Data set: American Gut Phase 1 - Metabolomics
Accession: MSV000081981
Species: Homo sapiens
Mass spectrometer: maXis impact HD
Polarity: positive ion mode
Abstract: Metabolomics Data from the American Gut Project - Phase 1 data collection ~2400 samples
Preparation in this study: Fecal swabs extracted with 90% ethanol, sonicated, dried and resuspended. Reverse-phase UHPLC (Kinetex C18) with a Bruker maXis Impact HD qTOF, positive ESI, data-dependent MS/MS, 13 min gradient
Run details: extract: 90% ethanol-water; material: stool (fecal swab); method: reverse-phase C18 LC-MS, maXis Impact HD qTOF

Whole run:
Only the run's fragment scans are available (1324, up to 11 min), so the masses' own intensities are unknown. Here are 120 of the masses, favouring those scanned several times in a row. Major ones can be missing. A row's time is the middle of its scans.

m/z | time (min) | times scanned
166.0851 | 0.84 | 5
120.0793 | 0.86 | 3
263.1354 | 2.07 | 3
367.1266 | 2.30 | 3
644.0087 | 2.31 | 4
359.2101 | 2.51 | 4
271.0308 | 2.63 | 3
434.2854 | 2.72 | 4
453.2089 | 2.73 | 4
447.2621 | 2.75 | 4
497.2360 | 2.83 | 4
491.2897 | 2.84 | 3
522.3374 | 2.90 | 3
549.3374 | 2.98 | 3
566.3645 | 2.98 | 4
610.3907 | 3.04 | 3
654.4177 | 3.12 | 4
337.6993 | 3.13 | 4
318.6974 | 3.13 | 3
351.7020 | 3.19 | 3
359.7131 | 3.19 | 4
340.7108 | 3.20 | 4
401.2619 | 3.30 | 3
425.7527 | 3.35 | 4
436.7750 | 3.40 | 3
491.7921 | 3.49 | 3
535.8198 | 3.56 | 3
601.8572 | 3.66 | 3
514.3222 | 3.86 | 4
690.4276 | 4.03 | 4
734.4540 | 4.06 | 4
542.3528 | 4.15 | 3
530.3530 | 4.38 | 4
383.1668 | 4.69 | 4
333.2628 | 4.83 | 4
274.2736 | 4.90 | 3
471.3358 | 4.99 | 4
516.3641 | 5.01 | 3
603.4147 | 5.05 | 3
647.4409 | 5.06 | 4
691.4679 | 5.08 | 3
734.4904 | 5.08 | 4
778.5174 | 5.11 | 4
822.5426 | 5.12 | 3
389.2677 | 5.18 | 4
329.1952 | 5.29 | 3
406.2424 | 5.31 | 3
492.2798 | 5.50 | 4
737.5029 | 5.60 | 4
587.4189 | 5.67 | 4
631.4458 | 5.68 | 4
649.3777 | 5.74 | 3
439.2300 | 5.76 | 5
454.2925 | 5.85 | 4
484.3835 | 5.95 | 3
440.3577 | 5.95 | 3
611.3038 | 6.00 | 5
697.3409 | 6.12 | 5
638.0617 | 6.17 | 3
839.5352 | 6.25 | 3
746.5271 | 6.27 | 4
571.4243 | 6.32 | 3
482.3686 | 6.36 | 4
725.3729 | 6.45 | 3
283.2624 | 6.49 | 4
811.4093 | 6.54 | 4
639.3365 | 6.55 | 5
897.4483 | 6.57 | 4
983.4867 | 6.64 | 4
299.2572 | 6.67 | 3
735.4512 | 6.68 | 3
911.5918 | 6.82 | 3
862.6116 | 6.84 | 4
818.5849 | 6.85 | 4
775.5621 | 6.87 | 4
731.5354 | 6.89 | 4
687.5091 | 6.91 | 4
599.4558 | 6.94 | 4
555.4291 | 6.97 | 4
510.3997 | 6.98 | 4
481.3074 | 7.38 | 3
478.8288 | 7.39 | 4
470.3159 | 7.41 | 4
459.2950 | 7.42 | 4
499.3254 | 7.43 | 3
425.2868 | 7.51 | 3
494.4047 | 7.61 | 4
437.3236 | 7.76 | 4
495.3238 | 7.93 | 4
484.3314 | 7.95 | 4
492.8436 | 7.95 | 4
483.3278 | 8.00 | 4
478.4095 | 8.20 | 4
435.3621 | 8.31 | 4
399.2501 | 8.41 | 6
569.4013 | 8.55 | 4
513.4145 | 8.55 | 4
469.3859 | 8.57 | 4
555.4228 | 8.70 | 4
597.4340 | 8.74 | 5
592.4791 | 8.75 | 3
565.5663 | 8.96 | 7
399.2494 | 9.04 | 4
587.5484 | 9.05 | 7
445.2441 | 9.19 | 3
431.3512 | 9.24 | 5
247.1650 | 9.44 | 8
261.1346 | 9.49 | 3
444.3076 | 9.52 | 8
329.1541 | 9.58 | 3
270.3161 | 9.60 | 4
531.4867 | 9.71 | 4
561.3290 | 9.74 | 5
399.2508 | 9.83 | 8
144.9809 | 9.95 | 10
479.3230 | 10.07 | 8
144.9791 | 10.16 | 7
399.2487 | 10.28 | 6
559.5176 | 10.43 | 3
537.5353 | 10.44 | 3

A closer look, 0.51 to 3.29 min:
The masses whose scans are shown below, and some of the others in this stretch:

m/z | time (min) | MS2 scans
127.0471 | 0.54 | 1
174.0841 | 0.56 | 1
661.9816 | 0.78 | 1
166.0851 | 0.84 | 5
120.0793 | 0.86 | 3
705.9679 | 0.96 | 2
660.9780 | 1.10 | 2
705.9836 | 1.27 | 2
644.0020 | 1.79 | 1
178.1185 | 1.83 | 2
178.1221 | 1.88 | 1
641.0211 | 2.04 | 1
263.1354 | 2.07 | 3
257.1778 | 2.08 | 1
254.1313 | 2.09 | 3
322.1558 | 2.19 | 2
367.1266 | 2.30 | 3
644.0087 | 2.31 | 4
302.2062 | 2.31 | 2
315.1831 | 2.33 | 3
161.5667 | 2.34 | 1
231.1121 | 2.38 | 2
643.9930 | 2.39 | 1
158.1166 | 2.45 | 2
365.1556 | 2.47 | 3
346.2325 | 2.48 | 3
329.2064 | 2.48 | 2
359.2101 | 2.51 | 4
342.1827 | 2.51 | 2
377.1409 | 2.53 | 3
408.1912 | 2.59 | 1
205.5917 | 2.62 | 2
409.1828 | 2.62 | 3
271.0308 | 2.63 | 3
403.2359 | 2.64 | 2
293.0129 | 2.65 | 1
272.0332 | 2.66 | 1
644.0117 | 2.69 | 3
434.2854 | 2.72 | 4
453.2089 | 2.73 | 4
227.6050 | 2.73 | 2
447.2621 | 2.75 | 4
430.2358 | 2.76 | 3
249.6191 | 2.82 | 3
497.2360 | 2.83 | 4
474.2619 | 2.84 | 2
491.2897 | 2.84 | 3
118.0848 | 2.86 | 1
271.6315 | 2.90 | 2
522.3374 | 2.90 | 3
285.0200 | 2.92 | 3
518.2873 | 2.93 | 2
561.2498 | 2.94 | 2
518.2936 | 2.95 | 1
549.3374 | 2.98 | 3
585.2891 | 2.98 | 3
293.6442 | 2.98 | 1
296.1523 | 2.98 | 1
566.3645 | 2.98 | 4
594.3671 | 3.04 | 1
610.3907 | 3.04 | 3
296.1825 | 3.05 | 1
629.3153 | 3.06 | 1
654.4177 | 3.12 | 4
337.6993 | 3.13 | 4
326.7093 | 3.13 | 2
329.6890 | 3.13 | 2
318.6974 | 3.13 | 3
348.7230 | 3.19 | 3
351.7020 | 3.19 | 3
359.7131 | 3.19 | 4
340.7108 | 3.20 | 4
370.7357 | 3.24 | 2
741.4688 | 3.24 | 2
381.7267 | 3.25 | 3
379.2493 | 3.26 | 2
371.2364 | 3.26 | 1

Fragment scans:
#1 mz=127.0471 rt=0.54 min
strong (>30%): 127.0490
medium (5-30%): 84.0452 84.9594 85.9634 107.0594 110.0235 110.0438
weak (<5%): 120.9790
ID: No confident match or formula.

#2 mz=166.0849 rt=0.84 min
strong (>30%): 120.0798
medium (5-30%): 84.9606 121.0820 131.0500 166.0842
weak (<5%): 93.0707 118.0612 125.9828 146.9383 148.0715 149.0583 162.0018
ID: Neutral losses: CH2O2 to 120.0798. Best ion formula, uncertain: C7H13NNaO2+. A better scan would help confirm this.

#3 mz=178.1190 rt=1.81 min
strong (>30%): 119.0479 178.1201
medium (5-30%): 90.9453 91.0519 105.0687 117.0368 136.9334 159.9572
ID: Best ion formula, uncertain: C9H17NNaO+. This ion alone may not settle the call.

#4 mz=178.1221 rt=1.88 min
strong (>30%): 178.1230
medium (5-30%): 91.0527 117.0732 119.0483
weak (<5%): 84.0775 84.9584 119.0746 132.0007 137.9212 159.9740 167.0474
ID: Neutral losses: C3H9N to 119.0483. Best ion formula, uncertain: C11H16NO+.

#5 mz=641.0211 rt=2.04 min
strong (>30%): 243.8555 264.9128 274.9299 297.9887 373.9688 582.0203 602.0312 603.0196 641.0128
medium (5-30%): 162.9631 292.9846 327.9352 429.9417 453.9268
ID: Likely inorganic or metal-containing ion.

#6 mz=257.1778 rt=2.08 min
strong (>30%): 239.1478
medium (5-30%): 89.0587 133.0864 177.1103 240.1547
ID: Not annotated.

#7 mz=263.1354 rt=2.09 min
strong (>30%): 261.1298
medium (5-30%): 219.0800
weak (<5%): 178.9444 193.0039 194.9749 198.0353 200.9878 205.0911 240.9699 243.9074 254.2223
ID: Best ion formula, uncertain: C12H20N2NaO3+. This ion alone may not settle the call.

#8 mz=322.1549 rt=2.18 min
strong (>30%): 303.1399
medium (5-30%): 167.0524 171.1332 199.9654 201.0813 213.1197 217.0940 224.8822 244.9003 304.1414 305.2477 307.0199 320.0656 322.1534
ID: Best ion formula, uncertain: C19H20N3O2+. A better scan would help confirm this.

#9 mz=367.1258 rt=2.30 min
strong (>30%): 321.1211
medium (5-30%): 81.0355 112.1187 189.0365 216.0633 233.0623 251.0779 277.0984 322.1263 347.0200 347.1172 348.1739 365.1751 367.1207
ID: Neutral losses: CH2O2 to 321.1211. Best ion formula, uncertain: C18H18F3N2O3+.
Chance of each structure for C18H17F3N2O3 [M+H]+:
O=C(O)c1cccc(N2CCC(COc3ccccc3C(F)(F)F)C2)n1: 0.10
not listed: 0.90

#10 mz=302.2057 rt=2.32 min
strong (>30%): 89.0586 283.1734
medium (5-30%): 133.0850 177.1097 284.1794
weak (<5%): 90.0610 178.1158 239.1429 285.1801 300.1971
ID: Reads as magnesium adduct ion (MgC16H31O2Na+).

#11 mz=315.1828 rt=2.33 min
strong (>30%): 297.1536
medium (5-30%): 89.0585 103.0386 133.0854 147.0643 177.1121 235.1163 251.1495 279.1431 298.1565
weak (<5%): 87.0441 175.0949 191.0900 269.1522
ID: Reads as magnesium adduct ion (MgC15H31O3S+).

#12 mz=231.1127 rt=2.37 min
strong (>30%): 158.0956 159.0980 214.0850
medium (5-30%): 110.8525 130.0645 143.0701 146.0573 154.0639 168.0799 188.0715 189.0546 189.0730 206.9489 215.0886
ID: Neutral losses: NH3 to 214.0850. Low-mass fragments fit 158.0956 C11H12N+, 130.0645 C9H8N+. Often a marker: 130.0645 (indole methylene); isomers are possible.

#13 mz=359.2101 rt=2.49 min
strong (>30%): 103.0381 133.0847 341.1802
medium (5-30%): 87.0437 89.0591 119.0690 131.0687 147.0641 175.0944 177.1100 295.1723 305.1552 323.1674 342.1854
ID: Reads as magnesium adduct ion (MgC17H35O4S+).

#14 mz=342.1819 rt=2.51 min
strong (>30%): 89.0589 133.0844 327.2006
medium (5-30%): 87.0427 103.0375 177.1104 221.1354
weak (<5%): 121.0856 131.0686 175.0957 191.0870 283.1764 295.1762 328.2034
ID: Reads as magnesium adduct ion (MgC18H28N3S+).

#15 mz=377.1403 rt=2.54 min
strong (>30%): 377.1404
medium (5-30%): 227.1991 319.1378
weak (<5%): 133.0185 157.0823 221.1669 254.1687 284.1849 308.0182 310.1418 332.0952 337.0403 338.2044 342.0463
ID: Best ion formula, uncertain: C14H26NaO10+. A better scan would help confirm this.

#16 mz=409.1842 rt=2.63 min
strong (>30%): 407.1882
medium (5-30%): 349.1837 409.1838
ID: Best ion formula, uncertain: C16H34KO9+. This ion alone may not settle the call. Much of the strong signal is not assigned to this ion.

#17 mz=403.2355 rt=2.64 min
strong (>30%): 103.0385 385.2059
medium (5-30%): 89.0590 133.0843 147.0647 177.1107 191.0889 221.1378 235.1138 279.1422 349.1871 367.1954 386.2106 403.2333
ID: Reads as magnesium adduct ion (MgC14H36N4O6Na+).

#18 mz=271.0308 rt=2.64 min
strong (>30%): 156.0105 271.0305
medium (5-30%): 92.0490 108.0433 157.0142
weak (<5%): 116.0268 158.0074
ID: sulfamethizole, C9H10N4O2S2, [M+H]+, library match (level 2). SMILES Cc1nnc(NS(=O)(=O)c2ccc(N)cc2)s1. (Benzene and substituted derivatives)

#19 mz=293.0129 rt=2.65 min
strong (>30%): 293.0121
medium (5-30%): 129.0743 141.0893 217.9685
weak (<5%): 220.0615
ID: Comes out with scan 18, and together they fit one molecule, C9H10N4O2S2, as [M+H]+ there and [M+Na]+ here. That would make the ion C9H10N4NaO2S2+.

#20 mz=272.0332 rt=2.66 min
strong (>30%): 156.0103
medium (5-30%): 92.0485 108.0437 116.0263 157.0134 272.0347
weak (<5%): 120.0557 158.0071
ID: Low-mass fragments fit 92.0485 C6H6N+. Tentative formulas, best first: C9H10N3O5S+, score 0.80. Top candidate: [M+H]+ of C9H9N3O5S.

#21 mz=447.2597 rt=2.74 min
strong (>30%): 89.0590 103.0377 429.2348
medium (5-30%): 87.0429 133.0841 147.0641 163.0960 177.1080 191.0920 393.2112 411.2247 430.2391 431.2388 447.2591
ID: Low-mass fragments fit 89.0590 C4H9O2+, 87.0429 C4H7O2+. Often a marker: 89.0590 (polyethylene glycol unit); isomers are possible.

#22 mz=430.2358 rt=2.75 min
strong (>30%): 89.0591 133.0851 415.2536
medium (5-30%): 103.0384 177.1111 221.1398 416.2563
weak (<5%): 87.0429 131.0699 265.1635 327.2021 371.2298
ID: Low-mass fragments fit 103.0384 C4H7O3+, 89.0591 C4H9O2+. Often a marker: 89.0591 (polyethylene glycol unit); isomers are possible.

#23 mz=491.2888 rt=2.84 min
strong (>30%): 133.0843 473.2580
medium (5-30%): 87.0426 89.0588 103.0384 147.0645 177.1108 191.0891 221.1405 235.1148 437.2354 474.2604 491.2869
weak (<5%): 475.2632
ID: Best ion formula, uncertain: C28H44O5P+. This spectrum alone may not be enough to confirm it.

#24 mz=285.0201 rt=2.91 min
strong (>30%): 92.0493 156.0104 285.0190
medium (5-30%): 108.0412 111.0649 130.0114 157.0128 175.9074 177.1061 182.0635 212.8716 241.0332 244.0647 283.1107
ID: Tentatively Sulfachloropyridazine, Nc1ccc(S(=O)(=O)Nc2ccc(Cl)nn2)cc1 (C10H9ClN4O2S, [M+H]+). Class: Benzene and substituted derivatives. A better scan would help confirm this.
Chance of each structure for C10H9ClN4O2S [M+H]+:
Sulfachloropyridazine, Nc1ccc(S(=O)(=O)Nc2ccc(Cl)nn2)cc1: 0.54
Sulfaclozine, Nc1ccc(S(=O)(=O)Nc2cncc(Cl)n2)cc1: 0.33
not listed: 0.13

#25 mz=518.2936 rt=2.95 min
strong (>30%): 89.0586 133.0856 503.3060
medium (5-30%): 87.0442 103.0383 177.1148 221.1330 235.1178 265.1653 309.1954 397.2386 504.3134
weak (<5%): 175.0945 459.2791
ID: Low-mass fragments fit 103.0383 C4H7O3+, 89.0586 C4H9O2+, 87.0442 C4H7O2+. Often a marker: 89.0586 (polyethylene glycol unit); isomers are possible.

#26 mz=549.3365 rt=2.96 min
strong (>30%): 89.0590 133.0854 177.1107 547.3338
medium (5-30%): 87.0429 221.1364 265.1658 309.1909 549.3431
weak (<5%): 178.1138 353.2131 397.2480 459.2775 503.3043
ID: Low-mass fragments fit 89.0590 C4H9O2+, 87.0429 C4H7O2+. Often a marker: 89.0590 (polyethylene glycol unit); isomers are possible.

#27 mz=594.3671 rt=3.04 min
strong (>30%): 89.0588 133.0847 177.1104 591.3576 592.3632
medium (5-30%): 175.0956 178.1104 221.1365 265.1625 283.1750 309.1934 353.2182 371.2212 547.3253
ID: Ion C25H56NO14+, likely [M+NH4]+ of C25H52O14; structure open.

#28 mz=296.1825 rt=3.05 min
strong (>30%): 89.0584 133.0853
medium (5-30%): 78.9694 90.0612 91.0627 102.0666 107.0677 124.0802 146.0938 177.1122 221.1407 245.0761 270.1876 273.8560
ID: No confident match or formula.

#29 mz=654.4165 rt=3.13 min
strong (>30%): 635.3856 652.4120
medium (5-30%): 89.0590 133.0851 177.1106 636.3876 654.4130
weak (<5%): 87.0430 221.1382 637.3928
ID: Tentatively HO-PEG14-OH, OCCOCCOCCOCCOCCOCCOCCOCCOCCOCCOCCOCCOCCOCCO (C28H58O15, [M+NH4]+). The selected precursor is its M+2 isotope peak.

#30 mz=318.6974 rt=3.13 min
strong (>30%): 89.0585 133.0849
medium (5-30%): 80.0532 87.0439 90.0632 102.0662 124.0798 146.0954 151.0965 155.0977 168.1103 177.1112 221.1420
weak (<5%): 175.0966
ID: Low-mass fragments fit 89.0585 C4H9O2+, 87.0439 C4H7O2+. Often a marker: 89.0585 (polyethylene glycol unit); isomers are possible.

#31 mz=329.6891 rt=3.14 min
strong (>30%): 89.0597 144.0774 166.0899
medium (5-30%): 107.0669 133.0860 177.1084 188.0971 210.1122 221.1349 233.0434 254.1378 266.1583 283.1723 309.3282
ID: Low-mass fragments fit 89.0597 C4H9O2+. Often a marker: 89.0597 (polyethylene glycol unit); isomers are possible.

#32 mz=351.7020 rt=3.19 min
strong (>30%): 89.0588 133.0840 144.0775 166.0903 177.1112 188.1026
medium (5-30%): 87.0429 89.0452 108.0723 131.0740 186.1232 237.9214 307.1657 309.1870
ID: Low-mass fragments fit 89.0588 C4H9O2+, 87.0429 C4H7O2+. Often a marker: 89.0588 (polyethylene glycol unit); isomers are possible.

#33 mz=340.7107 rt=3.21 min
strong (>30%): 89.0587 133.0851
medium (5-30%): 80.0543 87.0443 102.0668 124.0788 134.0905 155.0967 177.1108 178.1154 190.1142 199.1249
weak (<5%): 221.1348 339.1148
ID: Low-mass fragments fit 89.0587 C4H9O2+, 87.0443 C4H7O2+. Often a marker: 89.0587 (polyethylene glycol unit); isomers are possible.

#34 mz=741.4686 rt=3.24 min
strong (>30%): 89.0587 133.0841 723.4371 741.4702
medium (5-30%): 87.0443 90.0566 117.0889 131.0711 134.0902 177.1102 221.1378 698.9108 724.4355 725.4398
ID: Low-mass fragments fit 89.0587 C4H9O2+, 87.0443 C4H7O2+. Often a marker: 89.0587 (polyethylene glycol unit); isomers are possible.

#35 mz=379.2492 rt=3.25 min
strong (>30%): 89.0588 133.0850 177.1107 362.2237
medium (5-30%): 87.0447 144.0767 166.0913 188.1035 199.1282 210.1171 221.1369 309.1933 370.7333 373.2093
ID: Best ion formula, uncertain: C22H35O5+. A better scan would help confirm this.

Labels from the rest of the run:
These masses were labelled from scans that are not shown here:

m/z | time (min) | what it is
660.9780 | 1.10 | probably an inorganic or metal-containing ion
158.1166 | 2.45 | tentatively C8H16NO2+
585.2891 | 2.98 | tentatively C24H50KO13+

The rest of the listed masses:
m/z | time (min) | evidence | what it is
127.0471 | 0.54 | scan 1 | unassigned
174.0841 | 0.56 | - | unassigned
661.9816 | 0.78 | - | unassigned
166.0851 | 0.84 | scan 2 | tentatively C7H13NNaO2+
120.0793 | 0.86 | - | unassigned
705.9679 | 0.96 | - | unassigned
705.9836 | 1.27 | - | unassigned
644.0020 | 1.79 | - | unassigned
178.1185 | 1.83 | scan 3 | tentatively C9H17NNaO+
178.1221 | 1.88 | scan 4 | tentatively C11H16NO+
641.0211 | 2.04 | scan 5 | probably an inorganic or metal-containing ion
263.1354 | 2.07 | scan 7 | tentatively C12H20N2NaO3+
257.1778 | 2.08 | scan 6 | unassigned
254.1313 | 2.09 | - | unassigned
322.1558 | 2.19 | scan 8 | tentatively C19H20N3O2+
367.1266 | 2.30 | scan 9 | tentatively C18H18F3N2O3+
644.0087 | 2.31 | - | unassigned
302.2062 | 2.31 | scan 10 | probably a magnesium adduct ion
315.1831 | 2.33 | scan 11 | probably a magnesium adduct ion, in a PEG-type series, so probably a contaminant
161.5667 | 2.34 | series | probably an ethoxylated polymer, one of a series 44.026 Da apart in neutral mass
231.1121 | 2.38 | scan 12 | unassigned
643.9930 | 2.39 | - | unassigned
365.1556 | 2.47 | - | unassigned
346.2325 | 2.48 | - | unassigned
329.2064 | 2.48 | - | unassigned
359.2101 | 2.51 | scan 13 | probably a magnesium adduct ion, in a PEG-type series, so probably a contaminant
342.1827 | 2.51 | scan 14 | probably a magnesium adduct ion
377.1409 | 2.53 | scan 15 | tentatively C14H26NaO10+
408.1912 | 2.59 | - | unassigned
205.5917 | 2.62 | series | probably an ethoxylated polymer, one of a series 44.026 Da apart in neutral mass
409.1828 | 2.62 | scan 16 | tentatively C16H34KO9+ (the spectrum may be mixed)
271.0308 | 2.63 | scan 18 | putatively sulfamethizole, C9H10N4O2S2 [M+H]+, often an added standard
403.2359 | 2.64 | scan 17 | probably a magnesium adduct ion, in a PEG-type series, so probably a contaminant
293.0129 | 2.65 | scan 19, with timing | probably [M+Na]+ of the molecule that gives 271.0308 (putatively sulfamethizole), often an added standard
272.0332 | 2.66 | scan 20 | unassigned
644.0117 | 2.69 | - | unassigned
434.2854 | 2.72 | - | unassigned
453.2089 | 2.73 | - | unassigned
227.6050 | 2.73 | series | probably an ethoxylated polymer, one of a series 44.026 Da apart in neutral mass
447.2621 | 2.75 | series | probably an ethoxylated polymer, one of a series 44.026 Da apart in neutral mass
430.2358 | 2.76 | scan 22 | unassigned
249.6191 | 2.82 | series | probably an ethoxylated polymer, one of a series 44.026 Da apart in neutral mass
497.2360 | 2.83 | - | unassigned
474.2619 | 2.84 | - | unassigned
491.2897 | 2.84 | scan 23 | tentatively C28H44O5P+, in a PEG-type series, so probably a contaminant
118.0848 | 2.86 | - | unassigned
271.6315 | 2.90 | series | probably an ethoxylated polymer, one of a series 44.026 Da apart in neutral mass
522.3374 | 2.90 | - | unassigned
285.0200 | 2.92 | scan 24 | tentatively Sulfachloropyridazine, C10H9ClN4O2S [M+H]+, often an added standard
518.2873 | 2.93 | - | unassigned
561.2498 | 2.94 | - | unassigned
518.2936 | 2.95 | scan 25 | unassigned
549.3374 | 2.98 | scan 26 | unassigned
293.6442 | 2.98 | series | probably an ethoxylated polymer, one of a series 44.026 Da apart in neutral mass
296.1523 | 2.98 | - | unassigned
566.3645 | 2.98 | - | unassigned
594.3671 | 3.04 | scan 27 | probably C25H52O14 [M+NH4]+
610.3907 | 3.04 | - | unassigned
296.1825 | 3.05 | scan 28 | unassigned
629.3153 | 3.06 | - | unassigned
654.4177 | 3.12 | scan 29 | perhaps an isotope peak of C28H62NO15+
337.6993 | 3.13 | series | probably an ethoxylated polymer, one of a series 44.026 Da apart in neutral mass
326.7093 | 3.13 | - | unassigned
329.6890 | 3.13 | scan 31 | unassigned
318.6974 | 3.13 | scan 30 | unassigned
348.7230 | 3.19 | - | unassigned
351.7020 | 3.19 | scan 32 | unassigned
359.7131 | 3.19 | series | probably an ethoxylated polymer, one of a series 44.026 Da apart in neutral mass
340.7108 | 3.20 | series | probably an ethoxylated polymer, one of a series 44.026 Da apart in neutral mass
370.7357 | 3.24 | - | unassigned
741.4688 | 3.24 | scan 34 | unassigned
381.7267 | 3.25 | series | probably an ethoxylated polymer, one of a series 44.026 Da apart in neutral mass
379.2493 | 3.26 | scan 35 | tentatively C22H35O5+, in a PEG-type series, so probably a contaminant
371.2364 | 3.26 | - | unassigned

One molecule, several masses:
- At 2.63 min, 2 masses probably come from one molecule, putatively sulfamethizole (C9H10N4O2S2), often an added standard: 271.0308 [M+H]+ and 293.0129 [M+Na]+.